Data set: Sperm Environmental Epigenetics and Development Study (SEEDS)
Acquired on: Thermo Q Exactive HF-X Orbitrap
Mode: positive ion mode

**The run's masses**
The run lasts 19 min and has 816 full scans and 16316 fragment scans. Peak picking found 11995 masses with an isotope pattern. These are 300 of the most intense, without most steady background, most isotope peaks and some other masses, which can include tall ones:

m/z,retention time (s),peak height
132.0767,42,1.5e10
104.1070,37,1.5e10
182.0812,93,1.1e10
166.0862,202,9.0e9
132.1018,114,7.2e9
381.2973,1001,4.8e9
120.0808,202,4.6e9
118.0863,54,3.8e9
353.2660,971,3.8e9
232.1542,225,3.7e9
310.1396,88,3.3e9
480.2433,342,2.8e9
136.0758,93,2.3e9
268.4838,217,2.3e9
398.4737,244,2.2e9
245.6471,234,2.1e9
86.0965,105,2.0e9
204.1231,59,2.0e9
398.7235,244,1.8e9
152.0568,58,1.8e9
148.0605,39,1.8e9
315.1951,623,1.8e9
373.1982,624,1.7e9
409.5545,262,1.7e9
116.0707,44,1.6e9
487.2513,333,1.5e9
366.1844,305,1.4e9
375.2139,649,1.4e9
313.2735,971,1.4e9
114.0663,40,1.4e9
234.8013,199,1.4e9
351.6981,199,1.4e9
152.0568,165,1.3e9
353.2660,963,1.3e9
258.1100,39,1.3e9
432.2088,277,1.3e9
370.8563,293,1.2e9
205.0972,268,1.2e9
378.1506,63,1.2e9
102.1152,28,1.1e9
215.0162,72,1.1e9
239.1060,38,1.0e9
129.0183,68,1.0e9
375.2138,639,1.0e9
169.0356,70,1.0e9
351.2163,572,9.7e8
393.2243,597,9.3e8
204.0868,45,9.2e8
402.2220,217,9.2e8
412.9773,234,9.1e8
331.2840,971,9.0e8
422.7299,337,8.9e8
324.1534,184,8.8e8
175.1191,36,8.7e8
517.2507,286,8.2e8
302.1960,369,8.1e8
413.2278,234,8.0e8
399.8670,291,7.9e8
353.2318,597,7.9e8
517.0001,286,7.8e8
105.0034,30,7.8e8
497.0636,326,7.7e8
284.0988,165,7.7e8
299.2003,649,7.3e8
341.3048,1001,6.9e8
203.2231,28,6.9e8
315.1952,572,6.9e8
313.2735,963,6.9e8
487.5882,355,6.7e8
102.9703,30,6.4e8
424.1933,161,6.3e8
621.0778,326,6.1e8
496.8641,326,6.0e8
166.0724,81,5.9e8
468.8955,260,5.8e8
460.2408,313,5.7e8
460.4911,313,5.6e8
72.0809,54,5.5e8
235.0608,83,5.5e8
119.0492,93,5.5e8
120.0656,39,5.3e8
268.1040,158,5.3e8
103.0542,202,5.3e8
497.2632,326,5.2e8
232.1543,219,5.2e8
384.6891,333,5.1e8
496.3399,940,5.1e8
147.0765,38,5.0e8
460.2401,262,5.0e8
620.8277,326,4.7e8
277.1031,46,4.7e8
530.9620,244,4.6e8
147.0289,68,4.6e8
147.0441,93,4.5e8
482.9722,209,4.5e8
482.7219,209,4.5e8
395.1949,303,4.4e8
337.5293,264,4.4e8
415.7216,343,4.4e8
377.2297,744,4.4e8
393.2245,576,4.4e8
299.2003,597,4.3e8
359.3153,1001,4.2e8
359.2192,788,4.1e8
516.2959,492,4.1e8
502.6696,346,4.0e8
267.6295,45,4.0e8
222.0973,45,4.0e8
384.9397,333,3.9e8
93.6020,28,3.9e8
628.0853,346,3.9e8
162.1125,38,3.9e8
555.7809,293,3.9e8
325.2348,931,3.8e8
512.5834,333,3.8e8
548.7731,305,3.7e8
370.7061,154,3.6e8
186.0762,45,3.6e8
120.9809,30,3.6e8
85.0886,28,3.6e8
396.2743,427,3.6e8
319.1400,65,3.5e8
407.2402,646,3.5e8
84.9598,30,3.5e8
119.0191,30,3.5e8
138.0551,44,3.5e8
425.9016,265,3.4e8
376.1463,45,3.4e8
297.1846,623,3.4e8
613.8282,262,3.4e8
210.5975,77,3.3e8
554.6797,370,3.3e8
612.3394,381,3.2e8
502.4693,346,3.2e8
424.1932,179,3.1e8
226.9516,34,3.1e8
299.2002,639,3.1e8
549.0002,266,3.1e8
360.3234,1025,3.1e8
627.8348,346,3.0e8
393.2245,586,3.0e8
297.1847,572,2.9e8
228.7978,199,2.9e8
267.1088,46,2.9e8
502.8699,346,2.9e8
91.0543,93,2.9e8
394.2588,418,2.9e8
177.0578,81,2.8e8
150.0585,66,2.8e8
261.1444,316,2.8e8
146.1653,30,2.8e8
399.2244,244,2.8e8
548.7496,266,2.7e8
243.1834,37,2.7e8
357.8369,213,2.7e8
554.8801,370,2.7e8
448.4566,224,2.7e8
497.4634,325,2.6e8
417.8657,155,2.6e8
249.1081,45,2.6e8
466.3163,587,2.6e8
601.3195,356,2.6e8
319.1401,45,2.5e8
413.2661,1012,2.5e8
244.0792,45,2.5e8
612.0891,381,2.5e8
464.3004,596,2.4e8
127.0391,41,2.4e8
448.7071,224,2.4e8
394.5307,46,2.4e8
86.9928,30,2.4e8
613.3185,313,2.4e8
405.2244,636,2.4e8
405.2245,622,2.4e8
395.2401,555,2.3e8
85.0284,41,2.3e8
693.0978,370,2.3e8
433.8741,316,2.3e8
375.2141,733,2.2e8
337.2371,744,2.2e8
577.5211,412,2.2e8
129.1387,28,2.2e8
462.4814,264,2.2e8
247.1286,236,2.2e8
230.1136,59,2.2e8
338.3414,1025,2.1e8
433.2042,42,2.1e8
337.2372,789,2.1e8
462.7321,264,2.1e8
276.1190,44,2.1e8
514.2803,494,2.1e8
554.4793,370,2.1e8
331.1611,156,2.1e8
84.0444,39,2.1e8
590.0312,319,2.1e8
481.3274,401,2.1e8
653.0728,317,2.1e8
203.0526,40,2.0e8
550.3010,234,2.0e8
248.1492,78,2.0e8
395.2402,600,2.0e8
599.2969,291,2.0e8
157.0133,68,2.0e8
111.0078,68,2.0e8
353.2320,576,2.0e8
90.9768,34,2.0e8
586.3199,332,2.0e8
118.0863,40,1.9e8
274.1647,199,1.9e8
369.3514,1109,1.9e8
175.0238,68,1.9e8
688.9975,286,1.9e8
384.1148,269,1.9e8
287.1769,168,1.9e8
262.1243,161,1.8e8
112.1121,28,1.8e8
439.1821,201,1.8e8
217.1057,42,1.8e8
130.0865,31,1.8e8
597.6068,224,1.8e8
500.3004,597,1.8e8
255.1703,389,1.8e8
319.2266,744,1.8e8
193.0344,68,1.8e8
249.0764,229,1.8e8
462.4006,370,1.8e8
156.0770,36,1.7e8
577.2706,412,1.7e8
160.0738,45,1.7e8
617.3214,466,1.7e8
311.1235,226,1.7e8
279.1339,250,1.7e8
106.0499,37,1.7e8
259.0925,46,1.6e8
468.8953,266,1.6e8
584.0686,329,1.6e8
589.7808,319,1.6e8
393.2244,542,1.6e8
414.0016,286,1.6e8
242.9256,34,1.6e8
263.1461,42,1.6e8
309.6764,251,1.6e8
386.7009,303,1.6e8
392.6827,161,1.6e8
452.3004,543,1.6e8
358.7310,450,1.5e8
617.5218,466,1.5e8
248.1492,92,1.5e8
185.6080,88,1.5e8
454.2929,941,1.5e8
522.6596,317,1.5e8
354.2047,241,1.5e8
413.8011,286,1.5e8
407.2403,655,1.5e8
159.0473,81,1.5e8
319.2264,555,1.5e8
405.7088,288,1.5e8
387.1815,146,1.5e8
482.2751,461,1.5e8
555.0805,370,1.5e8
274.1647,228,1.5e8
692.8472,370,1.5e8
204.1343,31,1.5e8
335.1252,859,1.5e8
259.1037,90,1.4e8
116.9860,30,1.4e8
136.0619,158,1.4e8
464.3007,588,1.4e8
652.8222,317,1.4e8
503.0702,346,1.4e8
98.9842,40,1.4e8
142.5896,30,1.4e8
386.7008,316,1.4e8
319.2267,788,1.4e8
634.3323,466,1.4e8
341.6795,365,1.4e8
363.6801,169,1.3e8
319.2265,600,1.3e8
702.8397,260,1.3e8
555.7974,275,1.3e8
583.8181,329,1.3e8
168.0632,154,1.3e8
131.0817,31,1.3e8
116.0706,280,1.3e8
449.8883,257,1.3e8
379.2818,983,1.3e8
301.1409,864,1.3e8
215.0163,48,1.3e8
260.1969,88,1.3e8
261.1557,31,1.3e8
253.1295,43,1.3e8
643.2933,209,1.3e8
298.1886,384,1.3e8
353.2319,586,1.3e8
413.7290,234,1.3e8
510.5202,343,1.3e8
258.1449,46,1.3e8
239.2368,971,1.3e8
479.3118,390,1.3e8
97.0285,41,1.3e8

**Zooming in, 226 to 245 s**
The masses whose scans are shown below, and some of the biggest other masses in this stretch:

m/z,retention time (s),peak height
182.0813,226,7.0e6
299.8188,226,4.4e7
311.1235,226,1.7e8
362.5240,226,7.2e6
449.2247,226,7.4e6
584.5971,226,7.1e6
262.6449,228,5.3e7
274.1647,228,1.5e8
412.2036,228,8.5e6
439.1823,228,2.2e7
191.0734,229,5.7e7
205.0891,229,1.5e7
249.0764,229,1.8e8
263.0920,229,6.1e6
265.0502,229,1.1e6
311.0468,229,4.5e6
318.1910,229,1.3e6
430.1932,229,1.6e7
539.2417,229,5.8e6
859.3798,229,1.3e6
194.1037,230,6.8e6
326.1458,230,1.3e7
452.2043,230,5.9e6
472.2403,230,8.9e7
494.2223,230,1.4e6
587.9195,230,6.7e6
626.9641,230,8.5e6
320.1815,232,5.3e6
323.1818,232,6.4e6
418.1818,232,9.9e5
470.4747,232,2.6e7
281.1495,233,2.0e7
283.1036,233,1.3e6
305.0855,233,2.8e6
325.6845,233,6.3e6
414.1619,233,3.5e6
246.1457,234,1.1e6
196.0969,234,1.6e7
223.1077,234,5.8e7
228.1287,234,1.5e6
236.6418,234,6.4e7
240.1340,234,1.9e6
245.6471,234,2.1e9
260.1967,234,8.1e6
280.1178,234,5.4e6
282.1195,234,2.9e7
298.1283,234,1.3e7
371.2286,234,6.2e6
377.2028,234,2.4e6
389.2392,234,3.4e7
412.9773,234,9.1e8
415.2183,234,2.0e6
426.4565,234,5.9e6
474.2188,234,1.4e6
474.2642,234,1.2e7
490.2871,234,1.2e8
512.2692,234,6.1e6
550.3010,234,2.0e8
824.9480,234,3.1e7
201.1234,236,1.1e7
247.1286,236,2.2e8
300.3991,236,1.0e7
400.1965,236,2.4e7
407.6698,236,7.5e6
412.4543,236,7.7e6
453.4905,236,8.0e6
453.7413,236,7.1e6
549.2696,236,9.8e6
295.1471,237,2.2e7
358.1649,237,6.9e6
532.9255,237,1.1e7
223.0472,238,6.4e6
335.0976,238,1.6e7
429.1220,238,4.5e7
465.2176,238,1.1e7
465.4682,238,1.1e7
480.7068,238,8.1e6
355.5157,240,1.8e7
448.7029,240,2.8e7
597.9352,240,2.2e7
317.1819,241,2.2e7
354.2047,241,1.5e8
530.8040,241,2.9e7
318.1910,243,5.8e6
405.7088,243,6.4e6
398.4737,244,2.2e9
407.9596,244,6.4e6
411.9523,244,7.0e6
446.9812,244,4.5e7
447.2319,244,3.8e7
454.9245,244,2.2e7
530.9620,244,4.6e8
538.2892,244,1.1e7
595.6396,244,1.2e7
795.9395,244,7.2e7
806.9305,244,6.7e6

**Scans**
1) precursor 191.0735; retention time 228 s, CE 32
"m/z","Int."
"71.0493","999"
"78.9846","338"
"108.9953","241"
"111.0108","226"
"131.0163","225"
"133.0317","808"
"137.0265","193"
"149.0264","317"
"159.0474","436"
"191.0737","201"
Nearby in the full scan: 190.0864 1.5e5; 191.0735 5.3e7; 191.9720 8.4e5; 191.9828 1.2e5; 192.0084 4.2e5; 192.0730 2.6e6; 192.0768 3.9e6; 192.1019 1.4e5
Formula only (level 4): ion C8H15O3S+; adduct uncertain.
Annotated peaks:
- 71.0493 C4H7O+
- 78.9846 CH3O2S+
- 108.9953 C2H5O3S+ (loss of C6H10)
- 111.0108 C2H7O3S+ (loss of C6H8)
- 131.0163 C5H7O2S+ (loss of C3H8O)
- 133.0317 C5H9O2S+ (loss of C3H6O)
- 137.0265 C4H9O3S+ (loss of C4H6)
- 149.0264 C5H9O3S+ (loss of C3H6)
- 159.0474 C7H11O2S+ (loss of CH4O)
- 191.0737 C8H15O3S+ (precursor)

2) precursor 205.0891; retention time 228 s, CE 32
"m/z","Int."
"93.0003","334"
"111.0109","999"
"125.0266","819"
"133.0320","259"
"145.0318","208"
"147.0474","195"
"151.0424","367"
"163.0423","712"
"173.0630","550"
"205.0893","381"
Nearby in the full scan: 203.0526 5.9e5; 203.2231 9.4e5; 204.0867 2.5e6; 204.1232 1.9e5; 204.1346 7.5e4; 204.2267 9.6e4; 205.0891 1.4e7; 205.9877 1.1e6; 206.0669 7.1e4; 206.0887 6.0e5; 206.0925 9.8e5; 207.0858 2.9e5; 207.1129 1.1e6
Formula only (level 4): ion C9H17O3S+; adduct uncertain.
Annotated peaks:
- 93.0003 C2H5O2S+
- 111.0109 C2H7O3S+ (loss of C7H10)
- 125.0266 C3H9O3S+ (loss of C6H8)
- 133.0320 C5H9O2S+ (loss of C4H8O)
- 145.0318 C6H9O2S+ (loss of C3H8O)
- 147.0474 C6H11O2S+ (loss of C3H6O)
- 151.0424 C5H11O3S+ (loss of C4H6)
- 163.0423 C6H11O3S+ (loss of C3H6)
- 173.0630 C8H13O2S+ (loss of CH4O)
- 205.0893 C9H17O3S+ (precursor)

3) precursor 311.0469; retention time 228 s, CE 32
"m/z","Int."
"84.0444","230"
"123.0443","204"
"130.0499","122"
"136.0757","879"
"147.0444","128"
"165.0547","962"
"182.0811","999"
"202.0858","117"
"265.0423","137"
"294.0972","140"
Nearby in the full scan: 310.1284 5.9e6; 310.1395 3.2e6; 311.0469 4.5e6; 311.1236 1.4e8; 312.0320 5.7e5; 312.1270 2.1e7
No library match. No formula scored well. Small ions: 130.0499 C5H8NO3+, 84.0444 C4H6NO+. The spectrum may be mixed.

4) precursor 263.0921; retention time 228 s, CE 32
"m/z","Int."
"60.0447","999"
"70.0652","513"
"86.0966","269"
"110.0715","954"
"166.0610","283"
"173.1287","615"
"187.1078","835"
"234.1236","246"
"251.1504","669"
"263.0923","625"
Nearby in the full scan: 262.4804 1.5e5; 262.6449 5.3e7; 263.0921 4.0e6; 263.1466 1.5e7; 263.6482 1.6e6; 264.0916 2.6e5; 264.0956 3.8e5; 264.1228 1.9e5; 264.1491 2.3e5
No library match. No formula scored well. Small ions: 110.0715 C5H8N3+, 86.0966 C5H12N+, 70.0652 C4H8N+, 60.0447 C2H6NO+. The spectrum may be mixed.

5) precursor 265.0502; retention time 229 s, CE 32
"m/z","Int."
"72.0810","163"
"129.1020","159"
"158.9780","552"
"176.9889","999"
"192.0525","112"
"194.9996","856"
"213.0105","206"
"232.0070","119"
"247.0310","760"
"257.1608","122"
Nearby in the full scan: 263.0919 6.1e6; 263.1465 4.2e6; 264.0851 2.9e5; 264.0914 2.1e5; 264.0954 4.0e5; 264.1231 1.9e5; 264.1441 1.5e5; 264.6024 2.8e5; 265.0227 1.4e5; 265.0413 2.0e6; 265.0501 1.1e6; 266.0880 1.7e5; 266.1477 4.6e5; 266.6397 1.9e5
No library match. No formula scored well. Small ions: 129.1020 C6H13N2O+, 72.0810 C4H10N+. The spectrum may be mixed.

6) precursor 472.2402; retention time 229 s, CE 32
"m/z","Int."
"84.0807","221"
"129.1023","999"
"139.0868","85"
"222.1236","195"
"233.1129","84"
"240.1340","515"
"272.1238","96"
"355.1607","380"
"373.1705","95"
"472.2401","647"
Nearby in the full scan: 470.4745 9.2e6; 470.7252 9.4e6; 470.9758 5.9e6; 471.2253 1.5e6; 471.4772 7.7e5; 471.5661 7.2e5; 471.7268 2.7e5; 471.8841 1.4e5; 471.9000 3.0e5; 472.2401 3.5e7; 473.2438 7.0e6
Likely formula C20H33N5O8 ([M+H]+, ion C20H34N5O8+). Estimated probability 0.83.
Annotated peaks:
- 84.0807 C5H10N+
- 129.1023 C6H13N2O+
- 139.0868 C7H11N2O+
- 222.1236 C11H16N3O2+
- 233.1129 C9H17N2O5+
- 240.1340 C11H18N3O3+
- 272.1238 C11H18N3O5+
- 355.1607 C15H23N4O6+
- 472.2401 C20H34N5O8+ (precursor)
Possible structures for C20H35N5O9 [M+H-H2O]+ (probability):
- CC(C)C(NC(=O)C(CC(=O)O)NC(=O)C(CCCCN)NC(=O)C(N)CCC(=O)O)C(=O)O (in silico) (0.15)
- not listed (0.85)

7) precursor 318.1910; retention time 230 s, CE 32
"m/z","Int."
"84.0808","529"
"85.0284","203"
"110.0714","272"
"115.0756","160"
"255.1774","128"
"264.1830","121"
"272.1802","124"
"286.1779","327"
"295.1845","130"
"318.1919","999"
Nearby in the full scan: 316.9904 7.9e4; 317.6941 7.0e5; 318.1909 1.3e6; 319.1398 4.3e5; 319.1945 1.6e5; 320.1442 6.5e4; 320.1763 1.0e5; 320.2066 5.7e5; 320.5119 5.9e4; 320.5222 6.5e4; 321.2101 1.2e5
A weak lead: CAR 8:1;O2, C15H27NO6, [M+H]+.

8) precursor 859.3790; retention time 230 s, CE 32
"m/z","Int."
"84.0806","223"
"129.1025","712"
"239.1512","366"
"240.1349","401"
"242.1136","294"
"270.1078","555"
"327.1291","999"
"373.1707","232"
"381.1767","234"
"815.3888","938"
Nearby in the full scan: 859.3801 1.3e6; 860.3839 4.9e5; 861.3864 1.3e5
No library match. No formula scored well. Losses from the precursor: CO2 to 815.3888. Small ions: 129.1025 C6H13N2O+, 84.0806 C5H10N+.

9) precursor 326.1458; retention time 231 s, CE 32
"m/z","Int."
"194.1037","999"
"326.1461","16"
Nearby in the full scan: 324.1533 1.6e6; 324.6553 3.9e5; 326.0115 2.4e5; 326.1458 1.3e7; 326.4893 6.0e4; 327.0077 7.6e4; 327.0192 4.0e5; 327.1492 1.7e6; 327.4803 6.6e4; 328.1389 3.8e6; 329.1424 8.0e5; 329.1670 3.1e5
Composition C13H20N5O5+; not identified further. This scan alone may not settle the call. Estimated probability 0.95.
Annotated peaks:
- 194.1037 C8H12N5O+
- 326.1461 C13H20N5O5+ (precursor)

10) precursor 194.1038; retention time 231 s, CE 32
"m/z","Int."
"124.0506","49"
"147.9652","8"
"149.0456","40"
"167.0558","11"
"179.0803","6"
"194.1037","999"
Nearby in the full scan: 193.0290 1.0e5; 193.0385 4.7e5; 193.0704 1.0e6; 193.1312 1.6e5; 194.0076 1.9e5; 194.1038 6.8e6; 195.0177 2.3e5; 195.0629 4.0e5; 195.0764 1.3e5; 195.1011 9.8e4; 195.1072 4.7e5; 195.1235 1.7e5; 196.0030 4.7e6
Elutes with scan 9, which has this ion among its fragments, so it may be a piece formed before the scan. Without that clue: Likely formula C8H11N5O ([M+H]+, ion C8H12N5O+). Estimated probability 0.99. Likely class: Imidazopyrimidines.
Annotated peaks:
- 124.0506 C5H6N3O+ (loss of C3H6N2)
- 149.0456 C6H5N4O+ (loss of C2H7N)
- 179.0803 C7H9N5O+•
- 194.1037 C8H12N5O+ (precursor)
Possible structures for C8H11N5O [M+H]+ (probability):
- 2-(dimethylamino)-3-methyl-7H-purin-6-one, CN(C)c1nc(=O)c2[nH]cnc2n1C (0.24)
- CN(C)c1nc(O)c2c(ncn2C)n1 (0.14)
- 2-(dimethylamino)-9-methyl-1H-purin-6-one, CN(C)c1nc2c(ncn2C)c(=O)[nH]1 (0.10)
- not listed (0.52)

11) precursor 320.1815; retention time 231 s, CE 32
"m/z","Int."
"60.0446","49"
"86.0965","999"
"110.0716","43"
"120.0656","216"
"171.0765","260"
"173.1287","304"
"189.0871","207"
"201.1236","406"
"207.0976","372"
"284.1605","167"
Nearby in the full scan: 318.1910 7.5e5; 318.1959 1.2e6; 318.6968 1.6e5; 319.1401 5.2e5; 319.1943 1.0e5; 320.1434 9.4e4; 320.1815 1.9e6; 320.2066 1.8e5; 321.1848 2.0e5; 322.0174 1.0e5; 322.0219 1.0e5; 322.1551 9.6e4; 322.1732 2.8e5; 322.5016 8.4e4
Likely formula C13H25N3O6 ([M+H]+, ion C13H26N3O6+). Estimated probability 0.98. Likely class: Polypeptides.
Annotated peaks:
- 60.0446 C2H6NO+
- 86.0965 C5H12N+
- 110.0716 C5H8N3+
- 120.0656 C4H10NO3+
- 171.0765 C7H11N2O3+
- 173.1287 C8H17N2O2+
- 189.0871 C7H13N2O4+
- 201.1236 C9H17N2O3+
- 207.0976 C7H15N2O5+
- 284.1605 C13H22N3O4+ (loss of 2 H2O)
Possible structures for C13H25N3O6 [M+H]+ (probability):
- Leu-Ser-Thr, CC(C)CC(N)C(=O)NC(CO)C(=O)NC(C(=O)O)C(C)O (0.21)
- Ile-Ser-Thr, CCC(C)C(N)C(=O)NC(CO)C(=O)NC(C(=O)O)C(C)O (0.04)
- not listed (0.75)

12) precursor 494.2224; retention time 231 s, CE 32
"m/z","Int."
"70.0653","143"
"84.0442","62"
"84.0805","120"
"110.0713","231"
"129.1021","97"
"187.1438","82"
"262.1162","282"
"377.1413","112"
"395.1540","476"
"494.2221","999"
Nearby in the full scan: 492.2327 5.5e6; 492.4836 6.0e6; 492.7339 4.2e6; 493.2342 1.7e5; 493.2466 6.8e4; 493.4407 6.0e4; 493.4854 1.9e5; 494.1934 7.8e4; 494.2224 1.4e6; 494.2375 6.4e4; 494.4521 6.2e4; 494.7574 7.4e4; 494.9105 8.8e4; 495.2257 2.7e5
Comes out with scan 6, and together they fit one molecule, C20H33N5O8, as [M+H]+ there and [M+Na]+ here. That would make the ion C20H33N5NaO8+.
Annotated peaks:
- 70.0653 C4H8N+
- 84.0442 C4H6NO+
- 84.0805 C5H10N+
- 110.0713 C5H8N3+
- 129.1021 C6H13N2O+
- 187.1438 C9H19N2O2+
- 262.1162 C11H17N3NaO3+
- 395.1540 C15H24N4NaO7+ (loss of C5H9NO)
- 494.2221 C20H33N5NaO8+ (precursor)
Possible structures for C20H33N5O8 [M+Na]+ (probability):
- CC(C)C(NC(=O)C(CC(=O)O)NC(=O)C(CCCCN)NC(=O)C1CCC(=O)N1)C(=O)O (in silico) (0.13)
- not listed (0.87)

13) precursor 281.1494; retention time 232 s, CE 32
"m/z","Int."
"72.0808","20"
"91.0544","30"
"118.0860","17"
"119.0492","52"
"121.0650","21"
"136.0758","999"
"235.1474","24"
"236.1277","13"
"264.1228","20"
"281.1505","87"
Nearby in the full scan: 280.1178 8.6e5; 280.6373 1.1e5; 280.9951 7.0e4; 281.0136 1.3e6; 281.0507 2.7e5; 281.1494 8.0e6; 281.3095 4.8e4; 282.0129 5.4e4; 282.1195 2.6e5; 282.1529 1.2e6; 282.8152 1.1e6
C14H20N2O4, seen as [M+H]+. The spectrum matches Tyrosyl-Valine, CC(C)C(NC(=O)C(N)Cc1ccc(O)cc1)C(=O)O (MSI level 2).
Annotated peaks:
- 72.0808 C4H10N+ valine immonium
- 91.0544 C7H7+ benzyl/tropylium
- 118.0860 C5H12NO2+ (piece *NC(C(=O)O)C(C)C)
- 119.0492 C8H7O+
- 121.0650 C8H9O+
- 136.0758 C8H10NO+ tyrosine immonium
- 236.1277 C13H18NO3+ (loss of CH3NO)
- 264.1228 C14H18NO4+ (loss of NH3)
- 281.1505 C14H21N2O4+ (precursor)

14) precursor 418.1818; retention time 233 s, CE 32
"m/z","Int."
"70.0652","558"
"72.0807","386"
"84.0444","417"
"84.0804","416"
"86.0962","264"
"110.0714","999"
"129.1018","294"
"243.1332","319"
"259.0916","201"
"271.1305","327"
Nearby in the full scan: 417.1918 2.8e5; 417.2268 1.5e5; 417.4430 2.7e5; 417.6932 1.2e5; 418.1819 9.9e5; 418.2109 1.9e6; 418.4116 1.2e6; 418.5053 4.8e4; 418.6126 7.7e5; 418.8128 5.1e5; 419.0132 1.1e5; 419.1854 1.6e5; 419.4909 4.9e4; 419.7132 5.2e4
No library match. No formula scored well. Small ions: 110.0714 C5H8N3+, 86.0962 C5H12N+, 84.0804 C5H10N+, 84.0444 C4H6NO+, 72.0807 C4H10N+, 70.0652 C4H8N+. The spectrum may be mixed.

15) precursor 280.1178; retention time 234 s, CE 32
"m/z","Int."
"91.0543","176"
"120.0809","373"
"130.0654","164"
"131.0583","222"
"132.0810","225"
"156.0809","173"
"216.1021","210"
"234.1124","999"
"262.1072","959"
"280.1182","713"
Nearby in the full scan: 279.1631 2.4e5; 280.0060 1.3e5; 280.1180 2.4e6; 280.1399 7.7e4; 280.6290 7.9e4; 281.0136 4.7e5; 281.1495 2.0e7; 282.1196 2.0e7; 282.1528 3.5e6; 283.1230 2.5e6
Composition C14H18NO5+; not identified further. Estimated probability 0.99. Likely class: Carboxylic acids and derivatives.
Annotated peaks:
- 91.0543 C7H7+
- 120.0809 C8H10N+
- 130.0654 C9H8N+
- 132.0810 C9H10N+
- 156.0809 C11H10N+
- 216.1021 C13H14NO2+ (loss of CH2O2 + H2O)
- 234.1124 C13H16NO3+ (loss of CH2O2)
- 262.1072 C14H16NO4+ (loss of H2O)
- 280.1182 C14H18NO5+ (precursor)

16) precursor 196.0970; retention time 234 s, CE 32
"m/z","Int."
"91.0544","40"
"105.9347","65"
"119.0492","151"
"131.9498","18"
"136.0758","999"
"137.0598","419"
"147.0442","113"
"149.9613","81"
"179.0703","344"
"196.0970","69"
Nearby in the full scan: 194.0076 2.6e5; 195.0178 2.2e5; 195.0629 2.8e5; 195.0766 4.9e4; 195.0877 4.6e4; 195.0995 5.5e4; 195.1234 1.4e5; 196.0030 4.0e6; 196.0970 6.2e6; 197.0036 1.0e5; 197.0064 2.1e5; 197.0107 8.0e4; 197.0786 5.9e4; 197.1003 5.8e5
Tyrosine methyl ester, C10H13NO3, [M+H]+, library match (level 2). SMILES COC(=O)C(N)Cc1ccc(O)cc1.
Annotated peaks:
- 91.0544 C7H7+ benzyl/tropylium
- 119.0492 C8H7O+ (loss of C2H7NO2)
- 136.0758 C8H10NO+ tyrosine immonium
- 137.0598 C8H9O2+ (loss of C2H5NO)
- 147.0442 C9H7O2+
- 179.0703 C10H11O3+ (loss of NH3)
- 196.0970 C10H14NO3+ (precursor)

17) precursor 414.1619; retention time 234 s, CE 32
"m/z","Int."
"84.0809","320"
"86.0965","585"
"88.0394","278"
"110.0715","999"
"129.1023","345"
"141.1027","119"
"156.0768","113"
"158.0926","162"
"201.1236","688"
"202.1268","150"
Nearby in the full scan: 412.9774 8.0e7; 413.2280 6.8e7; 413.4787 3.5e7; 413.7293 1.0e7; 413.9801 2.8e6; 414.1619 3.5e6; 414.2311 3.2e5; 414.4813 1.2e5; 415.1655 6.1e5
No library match. Tentative formulas, best first: C16H24N5O8+ 0.64. Top candidate: [M+H]+ of C16H23N5O8. If C16H24N5O8+: peaks explained: 201.1236 C9H17N2O3+, 158.0926 C6H12N3O2+, 156.0768 C6H10N3O2+, 141.1027 C7H13N2O+, 129.1023 C6H13N2O+, 110.0715 C5H8N3+, 88.0394 C3H6NO2+, 86.0965 C5H12N+, 84.0809 C5H10N+. The spectrum may be mixed.

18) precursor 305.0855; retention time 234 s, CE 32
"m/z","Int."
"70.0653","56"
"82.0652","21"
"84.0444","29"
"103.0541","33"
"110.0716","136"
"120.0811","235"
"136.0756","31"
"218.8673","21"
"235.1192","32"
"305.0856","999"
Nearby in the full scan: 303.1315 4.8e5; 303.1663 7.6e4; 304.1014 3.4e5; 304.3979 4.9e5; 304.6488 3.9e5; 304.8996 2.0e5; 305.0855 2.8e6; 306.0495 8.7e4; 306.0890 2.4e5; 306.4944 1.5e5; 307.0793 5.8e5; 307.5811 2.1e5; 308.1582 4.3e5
Likely formula C11H14N4O5 ([M+Na]+, ion C11H14N4NaO5+). Another ion of the same compound would help confirm this. Estimated probability 0.86.
Annotated peaks:
- 70.0653 C4H8N+
- 82.0652 C5H8N+
- 84.0444 C4H6NO+
- 103.0541 C8H7+
- 110.0716 C5H8N3+
- 120.0811 C8H10N+
- 136.0756 C8H10NO+
- 305.0856 C11H14N4NaO5+ (precursor)

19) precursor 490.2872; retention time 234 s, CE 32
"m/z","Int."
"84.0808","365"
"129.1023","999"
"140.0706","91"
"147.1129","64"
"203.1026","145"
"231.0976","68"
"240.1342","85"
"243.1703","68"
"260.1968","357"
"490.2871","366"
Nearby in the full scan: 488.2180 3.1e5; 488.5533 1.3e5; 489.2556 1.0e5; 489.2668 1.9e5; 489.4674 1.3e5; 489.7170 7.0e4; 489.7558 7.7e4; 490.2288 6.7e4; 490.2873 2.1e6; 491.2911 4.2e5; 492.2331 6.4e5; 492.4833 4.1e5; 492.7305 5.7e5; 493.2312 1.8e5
Likely formula C21H39N5O8 ([M+H]+, ion C21H40N5O8+). Estimated probability 1.00.
Annotated peaks:
- 84.0808 C5H10N+
- 129.1023 C6H13N2O+
- 140.0706 C7H10NO2+
- 147.1129 C6H15N2O2+
- 203.1026 C8H15N2O4+
- 231.0976 C9H15N2O5+
- 240.1342 C11H18N3O3+
- 243.1703 C12H23N2O3+
- 260.1968 C12H26N3O3+
- 490.2871 C21H40N5O8+ (precursor)
Possible structures for C21H39N5O8 [M+H]+ (probability):
- CC(C)CC(NC(=O)C(CCCCN)NC(=O)C(CCC(=O)O)NC(=O)C(N)C(C)O)C(=O)O (in silico) (0.10)
- CCC(C)C(NC(=O)C(CCCCN)NC(=O)C(CCC(=O)O)NC(=O)C(N)C(C)O)C(=O)O (in silico) (0.03)
- not listed (0.87)

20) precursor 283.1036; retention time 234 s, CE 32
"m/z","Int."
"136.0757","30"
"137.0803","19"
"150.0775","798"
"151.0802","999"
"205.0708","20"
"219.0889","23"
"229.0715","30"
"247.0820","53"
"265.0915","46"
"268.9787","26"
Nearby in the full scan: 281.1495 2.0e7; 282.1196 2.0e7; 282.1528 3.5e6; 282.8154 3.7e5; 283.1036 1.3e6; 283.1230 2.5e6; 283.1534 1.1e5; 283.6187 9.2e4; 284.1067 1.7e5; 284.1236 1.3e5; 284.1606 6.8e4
Appears at about the same time as scan 18, and together they fit one molecule, C11H14N4O5, as [M+Na]+ there and [M+H]+ here. So this ion is probably C11H15N4O5+.

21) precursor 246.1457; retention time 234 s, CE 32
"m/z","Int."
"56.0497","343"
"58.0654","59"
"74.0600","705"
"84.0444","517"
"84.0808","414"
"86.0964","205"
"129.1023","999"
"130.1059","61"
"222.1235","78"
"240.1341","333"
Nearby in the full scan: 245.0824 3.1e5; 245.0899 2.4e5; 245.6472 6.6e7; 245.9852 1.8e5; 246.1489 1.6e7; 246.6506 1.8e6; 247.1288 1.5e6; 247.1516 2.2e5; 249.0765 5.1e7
Tentative composition C10H20N3O4+. This scan alone may not settle the call. Estimated probability 0.79. The spectrum may be mixed.
Annotated peaks:
- 56.0497 C3H6N+
- 58.0654 C3H8N+
- 74.0600 C3H8NO+
- 84.0444 C4H6NO+
- 84.0808 C5H10N+
- 86.0964 C5H12N+
- 129.1023 C6H13N2O+
Possible structures for C10H19N3O4 [M+H]+ (probability):
- Asparaginyl-Isoleucine, CCC(C)C(NC(=O)C(N)CC(N)=O)C(=O)O (0.15)
- Asn-Leu, CC(C)CC(NC(=O)C(N)CC(N)=O)C(=O)O (0.12)
- leucylasparagine, CC(C)CC(N)C(=O)NC(CC(N)=O)C(=O)O (0.03)
- not listed (0.70)

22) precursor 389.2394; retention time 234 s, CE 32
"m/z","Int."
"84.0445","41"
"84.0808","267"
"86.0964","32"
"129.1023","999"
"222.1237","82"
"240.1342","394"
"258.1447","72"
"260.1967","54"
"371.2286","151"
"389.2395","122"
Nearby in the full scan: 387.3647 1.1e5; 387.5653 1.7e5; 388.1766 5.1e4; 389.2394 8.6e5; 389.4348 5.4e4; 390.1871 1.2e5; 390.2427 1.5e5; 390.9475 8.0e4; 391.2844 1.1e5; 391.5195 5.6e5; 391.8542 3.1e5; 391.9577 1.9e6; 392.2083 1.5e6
Tentatively Glu-Lys-Leu, CC(C)CC(NC(=O)C(CCCCN)NC(=O)C(N)CCC(=O)O)C(=O)O or a related isomer (C17H32N4O6, [M+H]+). Estimated probability 0.51.
Annotated peaks:
- 84.0445 C4H6NO+
- 84.0808 C5H10N+
- 129.1023 C6H13N2O+
- 240.1342 C11H18N3O3+
- 258.1447 C11H20N3O4+
- 260.1967 C12H26N3O3+
- 371.2286 C17H31N4O5+ (loss of H2O)
- 389.2395 C17H33N4O6+ (precursor)
Possible structures for C17H32N4O6 [M+H]+ (probability):
- Glu-Lys-Leu, CC(C)CC(NC(=O)C(CCCCN)NC(=O)C(N)CCC(=O)O)C(=O)O (0.09)
- Glu-Lys-Ile, CCC(C)C(NC(=O)C(CCCCN)NC(=O)C(N)CCC(=O)O)C(=O)O (0.05)
- not listed (0.86)

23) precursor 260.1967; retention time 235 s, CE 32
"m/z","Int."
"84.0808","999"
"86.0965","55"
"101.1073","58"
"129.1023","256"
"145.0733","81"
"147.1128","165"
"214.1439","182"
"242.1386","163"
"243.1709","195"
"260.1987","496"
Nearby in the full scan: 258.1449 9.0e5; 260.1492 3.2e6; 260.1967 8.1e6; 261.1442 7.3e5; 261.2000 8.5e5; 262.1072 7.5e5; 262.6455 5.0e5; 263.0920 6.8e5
Comes out with scan 19, whose fragments include this mass, so it may be a piece broken off in the ion source. Going by this scan only: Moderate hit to H-Lys-Leu-OH, CC(C)CC(NC(=O)C(N)CCCCN)C(=O)O; C12H25N3O3 as [M+H]+. The formula is firmer than the structure. Alternative with the same formula: Lysyl-Isoleucine (CCC(C)C(NC(=O)C(N)CCCCN)C(=O)O). Compound class: Organic acids and derivatives / Carboxylic acids and derivatives.
Annotated peaks:
- 84.0808 C5H10N+
- 86.0965 C5H12N+
- 101.1073 C5H13N2+
- 129.1023 C6H13N2O+
- 147.1128 C6H15N2O2+
- 243.1709 C12H23N2O3+ (loss of NH3)
- 260.1987 C12H26N3O3+ (precursor)

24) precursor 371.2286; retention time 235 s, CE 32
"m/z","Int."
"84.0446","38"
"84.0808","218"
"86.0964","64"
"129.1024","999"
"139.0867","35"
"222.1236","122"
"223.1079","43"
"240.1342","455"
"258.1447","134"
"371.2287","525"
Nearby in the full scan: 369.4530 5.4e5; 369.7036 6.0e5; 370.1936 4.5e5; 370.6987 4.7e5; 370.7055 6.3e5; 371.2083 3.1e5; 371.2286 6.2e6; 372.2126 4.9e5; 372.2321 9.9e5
Elutes with scan 22, and the two masses fit one molecule, C17H32N4O6, as [M+H]+ there and [M+H-H2O]+ here. The ion is then C17H31N4O5+.
Annotated peaks:
- 84.0808 C5H10N+
- 86.0964 C5H12N+
- 129.1024 C6H13N2O+
- 222.1236 C11H16N3O2+
- 223.1079 C11H15N2O3+
- 240.1342 C11H18N3O3+
- 258.1447 C11H20N3O4+
- 371.2287 C17H31N4O5+ (precursor)

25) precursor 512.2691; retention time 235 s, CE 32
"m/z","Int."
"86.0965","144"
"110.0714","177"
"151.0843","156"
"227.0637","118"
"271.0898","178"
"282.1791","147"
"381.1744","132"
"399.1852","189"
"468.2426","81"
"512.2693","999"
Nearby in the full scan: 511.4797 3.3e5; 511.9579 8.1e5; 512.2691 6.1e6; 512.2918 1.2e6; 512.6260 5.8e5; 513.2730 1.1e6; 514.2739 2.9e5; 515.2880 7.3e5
Elutes with scan 19, and the two masses fit one molecule, C21H39N5O8, as [M+H]+ there and [M+Na]+ here. That would make the ion C21H39N5NaO8+.
Annotated peaks:
- 86.0965 C5H12N+
- 110.0714 C5H8N3+
- 151.0843 C6H12N2NaO+
- 227.0637 C7H12N2NaO5+
- 271.0898 C9H16N2NaO6+
- 282.1791 C12H25N3NaO3+
- 381.1744 C15H26N4NaO6+
- 399.1852 C15H28N4NaO7+
- 468.2426 C19H35N5NaO7+ (loss of C2H4O)
- 512.2693 C21H39N5NaO8+ (precursor)

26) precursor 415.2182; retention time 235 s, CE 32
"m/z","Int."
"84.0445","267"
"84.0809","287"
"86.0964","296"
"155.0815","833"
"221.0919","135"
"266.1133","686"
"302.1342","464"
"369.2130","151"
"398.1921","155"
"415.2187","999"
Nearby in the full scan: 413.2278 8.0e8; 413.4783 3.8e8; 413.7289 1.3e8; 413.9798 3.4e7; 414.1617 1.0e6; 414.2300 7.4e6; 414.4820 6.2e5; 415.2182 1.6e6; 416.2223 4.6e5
Composition C18H31N4O7+; not identified further. Estimated probability 1.00.
Annotated peaks:
- 84.0445 C4H6NO+
- 84.0809 C5H10N+
- 86.0964 C5H12N+
- 155.0815 C7H11N2O2+
- 221.0919 C11H13N2O3+
- 266.1133 C12H16N3O4+
- 302.1342 C12H20N3O6+
- 369.2130 C17H29N4O5+ (loss of CH2O2)
- 398.1921 C18H28N3O7+ (loss of NH3)
- 415.2187 C18H31N4O7+ (precursor)

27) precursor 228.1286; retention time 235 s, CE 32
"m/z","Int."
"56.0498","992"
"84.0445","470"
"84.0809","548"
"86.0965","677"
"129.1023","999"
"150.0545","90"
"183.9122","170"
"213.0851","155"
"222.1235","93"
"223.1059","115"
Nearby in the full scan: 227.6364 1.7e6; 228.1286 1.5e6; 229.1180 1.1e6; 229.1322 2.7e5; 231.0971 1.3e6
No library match. No formula scored well. The spectrum may be mixed.

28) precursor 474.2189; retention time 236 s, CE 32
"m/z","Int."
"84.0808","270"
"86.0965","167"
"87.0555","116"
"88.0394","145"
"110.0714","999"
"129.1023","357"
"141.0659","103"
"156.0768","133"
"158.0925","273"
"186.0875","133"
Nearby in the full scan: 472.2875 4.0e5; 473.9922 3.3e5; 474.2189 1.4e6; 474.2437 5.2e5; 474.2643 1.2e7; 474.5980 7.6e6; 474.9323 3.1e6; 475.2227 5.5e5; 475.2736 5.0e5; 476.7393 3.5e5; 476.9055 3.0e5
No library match. No formula scored well. Small ions: 158.0925 C6H12N3O2+, 156.0768 C6H10N3O2+, 141.0659 C6H9N2O2+, 129.1023 C6H13N2O+, 110.0714 C5H8N3+, 88.0394 C3H6NO2+, 87.0555 C3H7N2O+, 86.0965 C5H12N+, 84.0808 C5H10N+. The spectrum may be mixed.

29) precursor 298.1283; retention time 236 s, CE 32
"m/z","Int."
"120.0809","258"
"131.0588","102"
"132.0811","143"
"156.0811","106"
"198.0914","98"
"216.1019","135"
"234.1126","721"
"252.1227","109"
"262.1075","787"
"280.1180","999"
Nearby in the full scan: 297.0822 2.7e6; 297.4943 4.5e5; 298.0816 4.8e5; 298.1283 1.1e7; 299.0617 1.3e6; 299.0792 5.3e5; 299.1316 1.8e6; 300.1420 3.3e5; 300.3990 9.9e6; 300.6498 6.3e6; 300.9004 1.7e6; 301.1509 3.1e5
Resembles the [M+H]+ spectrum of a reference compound (O=CC(NC(Cc1ccccc1)C(=O)O)C(O)C(O)C(O)CO, m/z 328.1391); the precursor differs by -CH2O. (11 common, 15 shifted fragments) So [M+H]+ of C14H19NO6. The formula is firmer than the structure.
Annotated peaks:
- 120.0809 C8H10N+
- 132.0811 C9H10N+
- 156.0811 C11H10N+
- 198.0914 C13H12NO+
- 216.1019 C13H14NO2+
- 234.1126 C13H16NO3+ (loss of CH2O2 + H2O)
- 252.1227 C13H18NO4+ (loss of CH2O2)
- 262.1075 C14H16NO4+ (loss of 2 H2O)
- 280.1180 C14H18NO5+ (loss of H2O)

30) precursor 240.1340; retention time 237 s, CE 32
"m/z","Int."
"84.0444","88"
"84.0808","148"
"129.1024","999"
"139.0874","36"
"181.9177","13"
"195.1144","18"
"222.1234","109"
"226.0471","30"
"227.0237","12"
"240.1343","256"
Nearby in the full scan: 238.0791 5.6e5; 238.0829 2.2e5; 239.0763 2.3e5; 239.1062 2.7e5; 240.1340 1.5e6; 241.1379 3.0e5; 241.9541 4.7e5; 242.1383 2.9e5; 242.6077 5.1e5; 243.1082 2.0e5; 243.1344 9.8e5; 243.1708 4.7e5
Comes out with scan 22, whose fragments include this mass, so it may be a piece formed before the scan. Going by this scan only: Composition C11H18N3O3+; not identified further. Estimated probability 0.91. Likely class: Carboxylic acids and derivatives.
Annotated peaks:
- 84.0444 C4H6NO+
- 84.0808 C5H10N+
- 129.1024 C6H13N2O+
- 222.1234 C11H16N3O2+ (loss of H2O)
- 240.1343 C11H18N3O3+ (precursor)

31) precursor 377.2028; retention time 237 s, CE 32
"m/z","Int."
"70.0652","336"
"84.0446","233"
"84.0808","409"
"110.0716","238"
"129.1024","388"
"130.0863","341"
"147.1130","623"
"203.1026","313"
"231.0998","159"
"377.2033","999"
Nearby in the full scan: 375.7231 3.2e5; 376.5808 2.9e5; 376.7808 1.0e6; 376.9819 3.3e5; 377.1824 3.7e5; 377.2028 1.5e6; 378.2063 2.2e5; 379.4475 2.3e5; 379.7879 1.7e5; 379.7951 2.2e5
Tentatively TEK, CC(O)C(N)C(=O)NC(CCC(=O)O)C(=O)NC(CCCCN)C(=O)O or a related isomer (C15H28N4O7, [M+H]+). Estimated probability 0.52. The spectrum may be mixed.
Annotated peaks:
- 70.0652 C4H8N+
- 84.0446 C4H6NO+
- 84.0808 C5H10N+
- 110.0716 C5H8N3+
- 129.1024 C6H13N2O+
- 130.0863 C6H12NO2+
- 147.1130 C6H15N2O2+
- 203.1026 C8H15N2O4+
- 231.0998 C12H13N3O2+•
- 377.2033 C15H29N4O7+ (precursor)
Possible structures for C15H28N4O7 [M+H]+ (probability):
- TEK, CC(O)C(N)C(=O)NC(CCC(=O)O)C(=O)NC(CCCCN)C(=O)O (0.30)
- not listed (0.70)

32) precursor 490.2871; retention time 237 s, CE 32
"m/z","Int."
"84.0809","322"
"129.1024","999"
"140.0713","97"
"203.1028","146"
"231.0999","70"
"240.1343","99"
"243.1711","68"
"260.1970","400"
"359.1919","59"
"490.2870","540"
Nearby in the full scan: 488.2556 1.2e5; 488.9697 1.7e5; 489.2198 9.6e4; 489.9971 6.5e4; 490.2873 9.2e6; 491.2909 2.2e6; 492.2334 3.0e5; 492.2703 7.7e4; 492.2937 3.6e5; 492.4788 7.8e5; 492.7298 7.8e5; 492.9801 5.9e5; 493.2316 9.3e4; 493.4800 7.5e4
Likely formula C21H39N5O8 ([M+H]+, ion C21H40N5O8+). Estimated probability 1.00.
Annotated peaks:
- 84.0809 C5H10N+
- 129.1024 C6H13N2O+
- 140.0713 C7H10NO2+
- 203.1028 C8H15N2O4+
- 240.1343 C11H18N3O3+
- 243.1711 C12H23N2O3+
- 260.1970 C12H26N3O3+
- 359.1919 C15H27N4O6+
- 490.2870 C21H40N5O8+ (precursor)
Possible structures for C21H39N5O8 [M+H]+ (probability):
- CC(C)CC(NC(=O)C(CCCCN)NC(=O)C(CCC(=O)O)NC(=O)C(N)C(C)O)C(=O)O (in silico) (0.10)
- CCC(C)C(NC(=O)C(CCCCN)NC(=O)C(CCC(=O)O)NC(=O)C(N)C(C)O)C(=O)O (in silico) (0.03)
- not listed (0.87)

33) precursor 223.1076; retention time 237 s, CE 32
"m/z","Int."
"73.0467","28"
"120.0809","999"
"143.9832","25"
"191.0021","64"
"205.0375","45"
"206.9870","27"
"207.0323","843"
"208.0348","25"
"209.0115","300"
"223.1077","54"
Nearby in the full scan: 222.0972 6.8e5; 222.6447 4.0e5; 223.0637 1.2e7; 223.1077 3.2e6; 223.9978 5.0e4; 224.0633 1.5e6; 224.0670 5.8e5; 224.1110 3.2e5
Composition C11H15N2O3+; not identified further. The spectrum may be mixed.

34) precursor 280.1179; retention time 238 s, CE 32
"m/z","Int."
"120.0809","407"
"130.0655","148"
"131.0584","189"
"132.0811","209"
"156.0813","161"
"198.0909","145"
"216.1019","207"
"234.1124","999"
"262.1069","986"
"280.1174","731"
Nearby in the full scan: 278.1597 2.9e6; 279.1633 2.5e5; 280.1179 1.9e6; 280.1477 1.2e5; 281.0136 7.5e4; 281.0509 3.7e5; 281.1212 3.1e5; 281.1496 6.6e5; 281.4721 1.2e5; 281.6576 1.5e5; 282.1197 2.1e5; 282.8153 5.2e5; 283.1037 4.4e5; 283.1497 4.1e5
Elutes with scan 29, and the two masses fit one molecule, C14H19NO6, as [M+H]+ there and [M+H-H2O]+ here. So this ion is probably C14H18NO5+.
Annotated peaks:
- 120.0809 C8H10N+
- 130.0655 C9H8N+
- 132.0811 C9H10N+
- 156.0813 C11H10N+
- 198.0909 C13H12NO+
- 216.1019 C13H14NO2+ (loss of CH2O2 + H2O)
- 234.1124 C13H16NO3+ (loss of CH2O2)
- 262.1069 C14H16NO4+ (loss of H2O)
- 280.1174 C14H18NO5+ (precursor)

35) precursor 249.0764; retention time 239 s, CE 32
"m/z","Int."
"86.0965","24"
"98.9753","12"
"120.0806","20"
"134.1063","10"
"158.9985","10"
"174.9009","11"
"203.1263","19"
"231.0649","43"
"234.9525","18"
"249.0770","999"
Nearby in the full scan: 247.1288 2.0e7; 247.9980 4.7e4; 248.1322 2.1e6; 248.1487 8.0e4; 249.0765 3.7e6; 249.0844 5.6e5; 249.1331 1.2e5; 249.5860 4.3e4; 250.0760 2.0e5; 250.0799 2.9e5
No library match. No formula scored well. Losses from the precursor: H2O to 231.0649. Small ions: 86.0965 C5H12N+.

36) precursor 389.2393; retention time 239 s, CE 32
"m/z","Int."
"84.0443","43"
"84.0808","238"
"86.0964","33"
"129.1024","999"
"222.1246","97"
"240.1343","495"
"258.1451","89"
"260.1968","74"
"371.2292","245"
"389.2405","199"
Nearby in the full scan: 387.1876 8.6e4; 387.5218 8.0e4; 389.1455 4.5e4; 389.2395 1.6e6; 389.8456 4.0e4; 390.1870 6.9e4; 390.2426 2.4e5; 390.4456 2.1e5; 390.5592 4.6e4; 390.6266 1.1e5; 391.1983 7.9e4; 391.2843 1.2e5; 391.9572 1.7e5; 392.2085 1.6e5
Tentatively Glu-Lys-Leu, CC(C)CC(NC(=O)C(CCCCN)NC(=O)C(N)CCC(=O)O)C(=O)O or a related isomer (C17H32N4O6, [M+H]+). Estimated probability 0.51. Likely class: Polypeptides.
Annotated peaks:
- 84.0443 C4H6NO+
- 84.0808 C5H10N+
- 129.1024 C6H13N2O+
- 240.1343 C11H18N3O3+
- 258.1451 C11H20N3O4+
- 260.1968 C12H26N3O3+
- 371.2292 C17H31N4O5+ (loss of H2O)
- 389.2405 C17H33N4O6+ (precursor)
Possible structures for C17H32N4O6 [M+H]+ (probability):
- Glu-Lys-Leu, CC(C)CC(NC(=O)C(CCCCN)NC(=O)C(N)CCC(=O)O)C(=O)O (0.09)
- Glu-Lys-Ile, CCC(C)C(NC(=O)C(CCCCN)NC(=O)C(N)CCC(=O)O)C(=O)O (0.05)
- not listed (0.86)

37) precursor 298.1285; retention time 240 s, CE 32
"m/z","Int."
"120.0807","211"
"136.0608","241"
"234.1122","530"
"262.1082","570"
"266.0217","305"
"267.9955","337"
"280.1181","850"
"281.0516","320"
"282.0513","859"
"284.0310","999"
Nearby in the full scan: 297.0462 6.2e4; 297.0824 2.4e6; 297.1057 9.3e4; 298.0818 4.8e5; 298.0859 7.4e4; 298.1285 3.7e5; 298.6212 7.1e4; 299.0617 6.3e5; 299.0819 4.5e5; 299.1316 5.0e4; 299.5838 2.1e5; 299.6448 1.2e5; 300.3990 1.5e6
Tentative composition C14H20NO6+. Much of the strong signal is not assigned to this ion. The spectrum may be mixed.

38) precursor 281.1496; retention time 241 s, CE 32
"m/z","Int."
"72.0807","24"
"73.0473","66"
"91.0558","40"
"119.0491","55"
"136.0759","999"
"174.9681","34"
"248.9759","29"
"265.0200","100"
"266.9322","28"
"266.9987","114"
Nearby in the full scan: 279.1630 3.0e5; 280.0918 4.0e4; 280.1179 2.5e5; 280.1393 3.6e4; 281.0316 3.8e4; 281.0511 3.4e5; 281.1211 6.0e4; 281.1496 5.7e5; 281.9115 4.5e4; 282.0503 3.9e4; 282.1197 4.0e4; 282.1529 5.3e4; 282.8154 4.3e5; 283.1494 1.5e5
Tentatively Tyrosyl-Valine, CC(C)C(NC(=O)C(N)Cc1ccc(O)cc1)C(=O)O or a related isomer (C14H20N2O4, [M+H]+). Estimated probability 0.57. Likely class: Carboxylic acids and derivatives. This scan alone may not settle the call.
Annotated peaks:
- 119.0491 C8H7O+
- 136.0759 C8H10NO+

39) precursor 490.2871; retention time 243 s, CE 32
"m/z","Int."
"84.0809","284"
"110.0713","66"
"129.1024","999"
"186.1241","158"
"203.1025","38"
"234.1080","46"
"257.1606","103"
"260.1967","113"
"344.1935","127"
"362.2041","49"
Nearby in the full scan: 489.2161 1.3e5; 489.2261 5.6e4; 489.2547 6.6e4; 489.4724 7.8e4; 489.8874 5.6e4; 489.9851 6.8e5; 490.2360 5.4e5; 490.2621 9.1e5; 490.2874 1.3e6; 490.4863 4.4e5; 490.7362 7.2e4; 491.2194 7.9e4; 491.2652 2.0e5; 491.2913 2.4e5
Likely formula C21H39N5O8 ([M+H]+, ion C21H40N5O8+). Estimated probability 0.94.
Annotated peaks:
- 84.0809 C5H10N+
- 110.0713 C5H8N3+
- 129.1024 C6H13N2O+
- 186.1241 C8H16N3O2+
- 234.1080 C8H16N3O5+
- 257.1606 C11H21N4O3+
- 260.1967 C12H26N3O3+
- 344.1935 C14H26N5O5+
- 362.2041 C14H28N5O6+
Possible structures for C21H39N5O8 [M+H]+ (probability):
- CC(C)CC(NC(=O)C(CCCCN)NC(=O)C(CCC(=O)O)NC(=O)C(N)C(C)O)C(=O)O (in silico) (0.10)
- CCC(C)C(NC(=O)C(CCCCN)NC(=O)C(CCC(=O)O)NC(=O)C(N)C(C)O)C(=O)O (in silico) (0.03)
- not listed (0.87)

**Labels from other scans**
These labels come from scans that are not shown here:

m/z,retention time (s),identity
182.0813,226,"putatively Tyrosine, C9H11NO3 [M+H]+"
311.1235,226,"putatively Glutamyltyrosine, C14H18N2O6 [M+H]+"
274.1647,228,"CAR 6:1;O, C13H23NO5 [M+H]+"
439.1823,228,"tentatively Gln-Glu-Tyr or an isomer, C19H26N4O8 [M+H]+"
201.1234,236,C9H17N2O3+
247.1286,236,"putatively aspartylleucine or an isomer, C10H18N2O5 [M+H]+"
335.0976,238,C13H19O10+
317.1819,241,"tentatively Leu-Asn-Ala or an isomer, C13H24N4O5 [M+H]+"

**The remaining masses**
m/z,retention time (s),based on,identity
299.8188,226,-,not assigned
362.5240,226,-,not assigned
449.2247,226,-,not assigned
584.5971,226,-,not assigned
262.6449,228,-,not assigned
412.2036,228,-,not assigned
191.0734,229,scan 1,C8H15O3S+
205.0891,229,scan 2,C9H17O3S+
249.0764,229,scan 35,not assigned
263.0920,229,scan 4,not assigned
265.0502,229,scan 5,not assigned
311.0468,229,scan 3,not assigned
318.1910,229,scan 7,"tentatively CAR 8:1;O2, C15H27NO6 [M+H]+"
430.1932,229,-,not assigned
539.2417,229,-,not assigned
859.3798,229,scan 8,not assigned
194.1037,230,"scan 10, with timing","C8H12N5O+, probably an in-source fragment of the molecule that gives 326.1458 (C13H20N5O5+)"
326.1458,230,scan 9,probably C13H20N5O5+
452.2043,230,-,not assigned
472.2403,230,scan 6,probably C20H33N5O8 [M+H]+
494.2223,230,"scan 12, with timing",probably [M+Na]+ of the molecule that gives 472.2403 (C20H33N5O8)
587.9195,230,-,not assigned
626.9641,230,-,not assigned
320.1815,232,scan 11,probably C13H25N3O6 [M+H]+
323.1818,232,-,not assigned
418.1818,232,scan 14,not assigned
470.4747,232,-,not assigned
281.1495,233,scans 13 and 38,"putatively Tyrosyl-Valine, C14H20N2O4 [M+H]+"
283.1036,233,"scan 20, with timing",probably [M+H]+ of the molecule that gives 305.0855 (C11H14N4O5)
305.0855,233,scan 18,probably C11H14N4O5 [M+Na]+
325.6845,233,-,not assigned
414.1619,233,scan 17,not assigned
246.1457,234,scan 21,tentatively C10H20N3O4+ (the spectrum may be mixed)
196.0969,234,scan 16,"putatively Tyrosine methyl ester, C10H13NO3 [M+H]+"
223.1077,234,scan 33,probably C11H15N2O3+ (the spectrum may be mixed)
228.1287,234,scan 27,not assigned
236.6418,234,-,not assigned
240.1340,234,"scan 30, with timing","C11H18N3O3+, probably an in-source fragment of the molecule that gives 389.2392 (tentatively Glu-Lys-Leu or an isomer)"
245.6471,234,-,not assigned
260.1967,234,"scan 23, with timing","tentatively H-Lys-Leu-OH or an isomer, C12H25N3O3 [M+H]+, though it may just be an in-source fragment of the molecule that gives 490.2871 (C21H39N5O8)"
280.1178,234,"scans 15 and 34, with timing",probably [M+H-H2O]+ of the molecule that gives 298.1283 (C14H19NO6)
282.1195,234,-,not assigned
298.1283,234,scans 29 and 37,probably C14H19NO6 [M+H]+
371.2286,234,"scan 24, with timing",probably [M+H-H2O]+ of the molecule that gives 389.2392 (tentatively Glu-Lys-Leu or an isomer)
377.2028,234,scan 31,"tentatively TEK or an isomer, C15H28N4O7 [M+H]+ (the spectrum may be mixed)"
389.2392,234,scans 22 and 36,"tentatively Glu-Lys-Leu or an isomer, C17H32N4O6 [M+H]+"
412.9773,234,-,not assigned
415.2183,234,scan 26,C18H31N4O7+
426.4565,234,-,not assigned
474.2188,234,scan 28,not assigned
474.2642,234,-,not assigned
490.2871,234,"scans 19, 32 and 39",probably C21H39N5O8 [M+H]+
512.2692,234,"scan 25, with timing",probably [M+Na]+ of the molecule that gives 490.2871 (C21H39N5O8)
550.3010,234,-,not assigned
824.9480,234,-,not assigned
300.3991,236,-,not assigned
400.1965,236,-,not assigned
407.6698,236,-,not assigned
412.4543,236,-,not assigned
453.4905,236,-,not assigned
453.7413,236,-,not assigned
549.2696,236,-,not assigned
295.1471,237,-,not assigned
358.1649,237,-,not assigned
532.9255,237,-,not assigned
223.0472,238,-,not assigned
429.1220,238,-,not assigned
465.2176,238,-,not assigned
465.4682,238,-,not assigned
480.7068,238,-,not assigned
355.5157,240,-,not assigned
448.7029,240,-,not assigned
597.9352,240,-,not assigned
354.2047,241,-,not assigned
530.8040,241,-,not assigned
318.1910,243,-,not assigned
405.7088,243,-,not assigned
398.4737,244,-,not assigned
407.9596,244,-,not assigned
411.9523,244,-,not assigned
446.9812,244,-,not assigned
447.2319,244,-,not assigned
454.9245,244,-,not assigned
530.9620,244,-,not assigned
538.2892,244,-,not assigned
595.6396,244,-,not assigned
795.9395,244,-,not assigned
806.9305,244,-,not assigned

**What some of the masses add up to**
- At 230 s, 2 masses probably come from one molecule, C20H33N5O8: 472.2403 [M+H]+ and 494.2223 [M+Na]+.
- At 233 s, 2 masses probably come from one molecule, C11H14N4O5: 305.0855 [M+Na]+ and 283.1036 [M+H]+.
- At 234 s, 3 masses probably come from one molecule, tentatively Glu-Lys-Leu or an isomer (C17H32N4O6): 389.2392 [M+H]+, 371.2286 [M+H-H2O]+ and 240.1340 fragment.
- At 234 s, 2 masses probably come from one molecule, C21H39N5O8: 490.2871 [M+H]+ and 512.2692 [M+Na]+.
- At 234 s, 2 masses probably come from one molecule, C14H19NO6: 298.1283 [M+H]+ and 280.1178 [M+H-H2O]+.